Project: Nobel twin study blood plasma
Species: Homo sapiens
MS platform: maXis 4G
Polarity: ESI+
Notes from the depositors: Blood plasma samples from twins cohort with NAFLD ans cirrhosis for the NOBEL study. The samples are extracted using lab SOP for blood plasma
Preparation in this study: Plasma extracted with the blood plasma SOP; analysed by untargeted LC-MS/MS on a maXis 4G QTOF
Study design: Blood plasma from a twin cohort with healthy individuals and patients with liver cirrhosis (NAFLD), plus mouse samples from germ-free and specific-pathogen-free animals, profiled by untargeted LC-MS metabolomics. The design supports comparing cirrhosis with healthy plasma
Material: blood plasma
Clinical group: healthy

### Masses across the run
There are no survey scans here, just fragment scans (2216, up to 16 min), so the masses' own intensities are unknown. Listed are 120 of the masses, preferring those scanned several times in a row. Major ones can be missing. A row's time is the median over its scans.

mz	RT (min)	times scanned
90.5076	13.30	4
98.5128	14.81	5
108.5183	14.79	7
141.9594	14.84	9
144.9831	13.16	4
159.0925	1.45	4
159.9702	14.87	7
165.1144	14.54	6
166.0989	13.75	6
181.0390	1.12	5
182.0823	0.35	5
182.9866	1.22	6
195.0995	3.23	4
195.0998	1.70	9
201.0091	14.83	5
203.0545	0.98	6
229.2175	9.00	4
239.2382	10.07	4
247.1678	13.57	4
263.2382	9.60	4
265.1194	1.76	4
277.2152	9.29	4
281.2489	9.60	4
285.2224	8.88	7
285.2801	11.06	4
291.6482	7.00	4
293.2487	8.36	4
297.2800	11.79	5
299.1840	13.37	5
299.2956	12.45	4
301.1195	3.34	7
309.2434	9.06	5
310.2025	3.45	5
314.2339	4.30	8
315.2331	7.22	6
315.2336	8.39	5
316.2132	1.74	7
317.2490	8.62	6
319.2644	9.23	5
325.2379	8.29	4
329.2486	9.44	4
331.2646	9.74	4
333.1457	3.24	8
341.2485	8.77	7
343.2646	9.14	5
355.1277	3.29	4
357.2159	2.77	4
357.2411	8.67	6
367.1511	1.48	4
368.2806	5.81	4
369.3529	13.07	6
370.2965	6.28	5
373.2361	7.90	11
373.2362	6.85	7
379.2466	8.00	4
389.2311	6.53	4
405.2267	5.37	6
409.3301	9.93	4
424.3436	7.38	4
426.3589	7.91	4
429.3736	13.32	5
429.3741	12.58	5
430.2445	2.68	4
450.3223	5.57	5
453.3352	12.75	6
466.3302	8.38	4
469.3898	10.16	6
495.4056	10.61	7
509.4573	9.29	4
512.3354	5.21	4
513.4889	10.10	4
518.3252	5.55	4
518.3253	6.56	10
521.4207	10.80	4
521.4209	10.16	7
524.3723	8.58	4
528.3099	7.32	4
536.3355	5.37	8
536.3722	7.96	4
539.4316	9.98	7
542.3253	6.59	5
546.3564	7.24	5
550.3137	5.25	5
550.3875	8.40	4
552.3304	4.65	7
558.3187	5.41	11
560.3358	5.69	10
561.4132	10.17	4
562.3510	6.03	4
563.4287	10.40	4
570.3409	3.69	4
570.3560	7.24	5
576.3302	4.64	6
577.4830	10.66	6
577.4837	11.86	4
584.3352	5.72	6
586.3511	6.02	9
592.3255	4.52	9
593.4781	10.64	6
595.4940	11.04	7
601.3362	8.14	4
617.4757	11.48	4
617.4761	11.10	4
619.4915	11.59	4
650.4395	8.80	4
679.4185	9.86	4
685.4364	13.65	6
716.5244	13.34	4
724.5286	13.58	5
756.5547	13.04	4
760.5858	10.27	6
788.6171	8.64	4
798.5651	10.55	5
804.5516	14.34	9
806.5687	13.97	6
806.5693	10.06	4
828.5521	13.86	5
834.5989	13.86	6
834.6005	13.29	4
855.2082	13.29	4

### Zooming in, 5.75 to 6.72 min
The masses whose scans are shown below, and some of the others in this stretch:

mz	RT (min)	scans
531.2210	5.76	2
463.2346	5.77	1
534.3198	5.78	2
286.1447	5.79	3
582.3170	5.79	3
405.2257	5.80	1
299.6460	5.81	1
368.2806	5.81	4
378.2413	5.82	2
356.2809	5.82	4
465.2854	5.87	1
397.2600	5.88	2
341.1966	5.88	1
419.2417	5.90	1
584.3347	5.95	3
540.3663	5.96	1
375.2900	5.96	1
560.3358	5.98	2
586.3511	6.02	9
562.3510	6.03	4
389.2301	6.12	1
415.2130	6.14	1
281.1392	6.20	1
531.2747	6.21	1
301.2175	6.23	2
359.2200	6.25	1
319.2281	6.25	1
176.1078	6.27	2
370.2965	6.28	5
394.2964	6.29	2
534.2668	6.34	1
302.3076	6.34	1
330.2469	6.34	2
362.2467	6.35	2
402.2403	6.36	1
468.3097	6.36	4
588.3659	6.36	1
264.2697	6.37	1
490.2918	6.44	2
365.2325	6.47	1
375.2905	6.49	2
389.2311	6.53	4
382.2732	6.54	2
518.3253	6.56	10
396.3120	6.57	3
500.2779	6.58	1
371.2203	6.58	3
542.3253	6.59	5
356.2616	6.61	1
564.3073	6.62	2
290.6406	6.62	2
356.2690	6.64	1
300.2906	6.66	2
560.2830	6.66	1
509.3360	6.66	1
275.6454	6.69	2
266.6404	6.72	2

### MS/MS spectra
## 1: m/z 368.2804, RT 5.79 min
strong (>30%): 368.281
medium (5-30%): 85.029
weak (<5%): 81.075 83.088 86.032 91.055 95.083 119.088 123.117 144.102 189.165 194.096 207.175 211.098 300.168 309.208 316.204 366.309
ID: acylcarnitine; CAR 14:2; C21H37NO4; [M+H]+.

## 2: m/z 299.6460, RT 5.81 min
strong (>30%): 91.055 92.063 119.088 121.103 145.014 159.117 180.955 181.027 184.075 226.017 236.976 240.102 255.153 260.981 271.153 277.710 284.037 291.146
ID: By mass alone: 91.055 C7H7+. Possible markers: 91.055 (benzyl or tropylium).

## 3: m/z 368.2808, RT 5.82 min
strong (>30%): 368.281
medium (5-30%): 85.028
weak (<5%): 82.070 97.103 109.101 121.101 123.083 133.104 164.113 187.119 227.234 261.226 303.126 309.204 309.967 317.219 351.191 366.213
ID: Assigned ions: 121.101 C9H13+, 109.101 C8H13+, 85.028 C4H5O2+. The ion is C21H38NO4+. Confidence 0.94. Class: Fatty Acyls.

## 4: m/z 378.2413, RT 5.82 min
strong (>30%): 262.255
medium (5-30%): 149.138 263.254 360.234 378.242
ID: The ion is C18H37NO5P+. Much of the strong signal is not assigned to this ion.

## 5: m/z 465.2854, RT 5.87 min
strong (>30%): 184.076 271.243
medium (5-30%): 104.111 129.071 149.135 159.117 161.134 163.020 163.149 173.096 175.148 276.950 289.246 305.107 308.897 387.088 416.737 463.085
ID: By mass alone: 163.149 C12H19+, 161.134 C12H17+, 159.117 C12H15+, 129.071 C10H9+.

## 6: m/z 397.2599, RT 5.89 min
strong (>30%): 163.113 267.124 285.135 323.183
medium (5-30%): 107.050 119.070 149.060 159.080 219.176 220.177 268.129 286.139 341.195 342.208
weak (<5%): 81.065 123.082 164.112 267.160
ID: Assigned ions: 285.135 C14H21O6+, 267.124 C14H19O5+. Likely CC(C)(C)c1cc(CCC(=O)OCC(CO)(CO)CO)cc(C(C)(C)C)c1O (C22H36O6, [M+H]+). Confidence 0.75. Class: Fatty Acyls.
Chance of each structure for C22H36O6 [M+H]+: CC(C)(C)c1cc(CCC(=O)OCC(CO)(CO)CO)cc(C(C)(C)C)c1O (0.75); none of these (0.25)

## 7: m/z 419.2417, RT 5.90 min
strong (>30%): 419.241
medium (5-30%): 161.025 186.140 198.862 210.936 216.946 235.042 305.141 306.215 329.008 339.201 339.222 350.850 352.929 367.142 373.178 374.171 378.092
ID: Elutes with scan 6, and the two masses fit one molecule, C22H36O6, as [M+H]+ there and [M+Na]+ here. So this ion is probably C22H36NaO6+.

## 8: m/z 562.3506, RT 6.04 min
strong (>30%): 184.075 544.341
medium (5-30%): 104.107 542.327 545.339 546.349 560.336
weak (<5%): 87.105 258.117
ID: Assigned ions: 544.341 C28H51NO7P+, 104.107 C5H14NO+. Probably PC 20:2, C28H52NO8P, as [M+H]+. Confidence 0.75.

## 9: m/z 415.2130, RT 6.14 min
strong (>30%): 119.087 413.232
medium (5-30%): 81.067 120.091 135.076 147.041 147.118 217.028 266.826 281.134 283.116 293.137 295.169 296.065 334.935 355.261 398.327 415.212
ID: The ion is C24H31O6+. This scan alone may not settle the call.

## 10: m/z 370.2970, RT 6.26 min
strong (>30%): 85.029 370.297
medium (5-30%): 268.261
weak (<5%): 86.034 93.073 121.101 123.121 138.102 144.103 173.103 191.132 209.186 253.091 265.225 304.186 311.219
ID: The ion is C21H40NO4+. Confidence 0.99.

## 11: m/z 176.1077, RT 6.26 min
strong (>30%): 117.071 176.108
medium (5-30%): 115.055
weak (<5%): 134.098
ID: Assigned ions: 117.071 C9H9+, 115.055 C9H7+. The ion is C11H14NO+. Confidence 0.99.

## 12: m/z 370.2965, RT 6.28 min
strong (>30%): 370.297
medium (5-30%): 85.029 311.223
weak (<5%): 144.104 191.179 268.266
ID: Fragments: 311.223 C18H31O4+, 85.029 C4H5O2+. Lipid: CAR 14:1 (C21H39NO4, [M+H]+).

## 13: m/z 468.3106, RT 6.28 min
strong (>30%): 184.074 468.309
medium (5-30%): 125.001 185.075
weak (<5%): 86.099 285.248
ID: The ion is C22H47NO7P+. Confidence 1.00. Class: Glycerophospholipids.

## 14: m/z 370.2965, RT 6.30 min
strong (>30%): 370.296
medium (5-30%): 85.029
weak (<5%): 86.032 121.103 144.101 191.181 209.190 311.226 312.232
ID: Fragments are those of a acylcarnitine. Mass fits CAR 14:1, C21H39NO4, as [M+H]+.

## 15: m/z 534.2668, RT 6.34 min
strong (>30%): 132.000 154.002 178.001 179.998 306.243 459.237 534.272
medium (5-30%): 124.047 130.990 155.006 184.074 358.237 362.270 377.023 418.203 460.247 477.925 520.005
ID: Losses from the precursor: C2H5NO2 to 459.237, C6H8O6 to 358.237.

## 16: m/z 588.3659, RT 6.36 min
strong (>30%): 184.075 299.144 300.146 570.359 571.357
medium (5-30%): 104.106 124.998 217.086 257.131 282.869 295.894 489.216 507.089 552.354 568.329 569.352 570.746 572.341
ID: Fragment formulas: 570.359 C30H53NO7P+, 217.086 C13H13O3+, 104.106 C5H14NO+. A weak lead: PC 22:3, C30H54NO8P, [M+H]+. Confidence 0.58.

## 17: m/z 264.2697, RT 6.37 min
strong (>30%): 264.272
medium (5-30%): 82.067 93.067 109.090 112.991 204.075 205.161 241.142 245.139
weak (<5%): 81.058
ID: Tentative composition C18H34N+. This scan alone may not settle the call.

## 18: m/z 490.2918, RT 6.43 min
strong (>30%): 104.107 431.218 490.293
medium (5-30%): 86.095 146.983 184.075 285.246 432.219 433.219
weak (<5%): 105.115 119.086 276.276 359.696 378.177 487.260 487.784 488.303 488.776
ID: Neutral losses: C3H9N (trimethylamine) to 431.218. Characteristic ions: 104.107 choline. Level 3: C22H46NO7P | [M+Na]+ | LPC 14:0 or isomer. Branching and the place of the chain on the backbone are not determined. Class: lysophosphatidylcholine.

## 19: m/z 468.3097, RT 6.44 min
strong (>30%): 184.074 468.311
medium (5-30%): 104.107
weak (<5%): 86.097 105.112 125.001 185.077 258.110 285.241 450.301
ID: Comes out with scan 18, and together they fit one molecule, C22H46NO7P, as [M+Na]+ there and [M+H]+ here. Fragment formulas: 184.074 C5H15NO4P+, 104.107 C5H14NO+. Fragments are those of a lysophosphatidylcholine. Mass fits LPC 14:0, C22H46NO7P, as [M+H]+.

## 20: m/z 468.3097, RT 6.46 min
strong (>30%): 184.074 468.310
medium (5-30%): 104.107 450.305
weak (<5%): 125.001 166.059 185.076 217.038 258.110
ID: Elutes with scan 18, and the two masses fit one molecule, C22H46NO7P, as [M+Na]+ there and [M+H]+ here. Assigned product ions: 184.074 C5H15NO4P+, 104.107 C5H14NO+. [M+H]+ of LPC 14:0, C22H46NO7P (rule-based lipid annotation).

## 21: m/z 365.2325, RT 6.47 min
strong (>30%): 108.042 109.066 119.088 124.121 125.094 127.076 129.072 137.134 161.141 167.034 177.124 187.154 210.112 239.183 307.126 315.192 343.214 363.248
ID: Peaks explained: 137.134 C10H17+, 129.072 C10H9+. Tentative composition C21H33O5+. Much of the strong signal is not assigned to this ion.

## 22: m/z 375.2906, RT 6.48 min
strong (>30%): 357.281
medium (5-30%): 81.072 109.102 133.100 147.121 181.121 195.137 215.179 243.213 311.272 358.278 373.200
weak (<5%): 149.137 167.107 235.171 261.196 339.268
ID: The ion is C24H39O3+. Confidence 0.98. Class: Steroids and steroid derivatives.

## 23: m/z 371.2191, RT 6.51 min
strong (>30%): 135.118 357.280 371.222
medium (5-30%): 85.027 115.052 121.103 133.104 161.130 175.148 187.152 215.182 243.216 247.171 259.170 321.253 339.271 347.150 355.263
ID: Tentative composition C21H32NaO4+. This scan alone may not settle the call.

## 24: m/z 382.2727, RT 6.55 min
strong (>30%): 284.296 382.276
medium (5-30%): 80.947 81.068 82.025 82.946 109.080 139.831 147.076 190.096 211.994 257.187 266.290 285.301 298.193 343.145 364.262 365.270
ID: A weak lead: SPBP 18:0;O2, C18H40NO5P, [M+H]+. Confidence 0.58.

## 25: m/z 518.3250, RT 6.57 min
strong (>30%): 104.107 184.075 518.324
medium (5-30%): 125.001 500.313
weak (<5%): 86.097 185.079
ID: LPC 18:3, C26H48NO7P, [M+H]+; lysophosphatidylcholine by its class-specific fragments.

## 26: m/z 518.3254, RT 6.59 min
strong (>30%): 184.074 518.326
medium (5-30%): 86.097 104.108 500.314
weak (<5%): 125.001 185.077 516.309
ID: Fragments: 500.314 C26H47NO6P+, 184.074 C5H15NO4P+, 104.108 C5H14NO+, 86.097 C5H12N+. Fragments are those of a lysophosphatidylcholine. Mass fits LPC 18:3, C26H48NO7P, as [M+H]+.

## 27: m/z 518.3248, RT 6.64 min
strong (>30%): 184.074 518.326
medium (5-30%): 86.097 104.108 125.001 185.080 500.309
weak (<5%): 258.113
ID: Assigned product ions: 184.074 C5H15NO4P+, 125.001 C2H6O4P+, 104.108 C5H14NO+, 86.097 C5H12N+. [M+H]+ of LPC 18:3, C26H48NO7P (rule-based lipid annotation).

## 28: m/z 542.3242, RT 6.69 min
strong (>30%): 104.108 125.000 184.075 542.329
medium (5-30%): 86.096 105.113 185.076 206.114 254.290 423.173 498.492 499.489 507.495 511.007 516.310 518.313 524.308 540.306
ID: Fragments are those of a lysophosphatidylcholine. Mass fits LPC 20:5, C28H48NO7P, as [M+H]+.

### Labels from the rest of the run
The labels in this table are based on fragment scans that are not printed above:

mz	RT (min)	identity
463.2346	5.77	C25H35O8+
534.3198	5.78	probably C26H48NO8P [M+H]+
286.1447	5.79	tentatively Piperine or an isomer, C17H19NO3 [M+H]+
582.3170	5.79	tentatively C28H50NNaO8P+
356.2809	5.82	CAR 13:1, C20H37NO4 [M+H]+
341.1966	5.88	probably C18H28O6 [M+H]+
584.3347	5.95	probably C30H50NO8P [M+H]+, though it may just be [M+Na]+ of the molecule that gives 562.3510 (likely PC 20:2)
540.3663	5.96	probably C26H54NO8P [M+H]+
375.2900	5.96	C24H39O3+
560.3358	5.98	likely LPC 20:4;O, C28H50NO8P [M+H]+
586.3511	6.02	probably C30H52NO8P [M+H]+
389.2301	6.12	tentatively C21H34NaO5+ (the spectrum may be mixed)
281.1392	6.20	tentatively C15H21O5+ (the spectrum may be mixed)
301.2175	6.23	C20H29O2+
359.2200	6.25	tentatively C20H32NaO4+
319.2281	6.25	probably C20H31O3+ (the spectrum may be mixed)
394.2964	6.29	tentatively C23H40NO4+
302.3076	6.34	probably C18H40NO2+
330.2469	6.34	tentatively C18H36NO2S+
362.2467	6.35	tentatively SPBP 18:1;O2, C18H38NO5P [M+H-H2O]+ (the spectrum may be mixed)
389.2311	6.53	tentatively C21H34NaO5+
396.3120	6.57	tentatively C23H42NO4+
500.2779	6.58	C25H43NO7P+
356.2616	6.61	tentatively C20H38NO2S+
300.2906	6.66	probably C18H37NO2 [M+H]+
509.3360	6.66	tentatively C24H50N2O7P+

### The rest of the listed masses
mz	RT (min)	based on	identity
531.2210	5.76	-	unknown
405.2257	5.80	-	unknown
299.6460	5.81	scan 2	unknown
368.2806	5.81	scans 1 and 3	CAR 14:2, C21H37NO4 [M+H]+
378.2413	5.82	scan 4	probably C18H37NO5P+ (the spectrum may be mixed)
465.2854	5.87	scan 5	unknown
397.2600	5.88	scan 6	likely CC(C)(C)c1cc(CCC(=O)OCC(CO)(CO)CO)cc(C(C)(C)C)c1O, C22H36O6 [M+H]+, usually a lab contaminant
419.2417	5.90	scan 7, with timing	probably [M+Na]+ of the molecule that gives 397.2600 (C22H36O6), usually a lab contaminant
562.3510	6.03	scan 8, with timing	likely PC 20:2, C28H52NO8P [M+H]+, though it may just be [M+Na]+ of the molecule that gives 540.3663 (C26H54NO8P)
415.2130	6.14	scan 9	probably C24H31O6+
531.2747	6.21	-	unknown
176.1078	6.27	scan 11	C11H14NO+
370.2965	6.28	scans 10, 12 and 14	CAR 14:1, C21H39NO4 [M+H]+
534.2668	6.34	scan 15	unknown
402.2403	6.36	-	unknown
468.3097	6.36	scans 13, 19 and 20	LPC 14:0, C22H46NO7P [M+H]+
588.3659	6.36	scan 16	tentatively PC 22:3, C30H54NO8P [M+H]+
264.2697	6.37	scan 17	tentatively C18H34N+
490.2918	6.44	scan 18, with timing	probably [M+Na]+ of the molecule that gives 468.3097 (LPC 14:0)
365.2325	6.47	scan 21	tentatively C21H33O5+ (the spectrum may be mixed)
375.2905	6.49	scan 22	C24H39O3+
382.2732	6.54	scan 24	tentatively SPBP 18:0;O2, C18H40NO5P [M+H]+
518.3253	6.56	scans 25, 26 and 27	LPC 18:3, C26H48NO7P [M+H]+
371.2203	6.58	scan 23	tentatively C21H32NaO4+
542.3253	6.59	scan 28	LPC 20:5, C28H48NO7P [M+H]+
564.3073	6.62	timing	probably [M+Na]+ of the molecule that gives 542.3253 (LPC 20:5)
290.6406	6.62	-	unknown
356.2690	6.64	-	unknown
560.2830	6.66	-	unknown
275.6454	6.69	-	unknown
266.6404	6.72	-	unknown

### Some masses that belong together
- At 5.88 min, 2 masses probably come from one molecule, likely CC(C)(C)c1cc(CCC(=O)OCC(CO)(CO)CO)cc(C(C)(C)C)c1O (C22H36O6), usually a lab contaminant: 397.2600 [M+H]+ and 419.2417 [M+Na]+.
- At 6.36 min, 2 masses probably come from one molecule, LPC 14:0 (C22H46NO7P): 468.3097 [M+H]+ and 490.2918 [M+Na]+.
- At 6.59 min, 2 masses probably come from one molecule, LPC 20:5 (C28H48NO7P): 542.3253 [M+H]+ and 564.3073 [M+Na]+.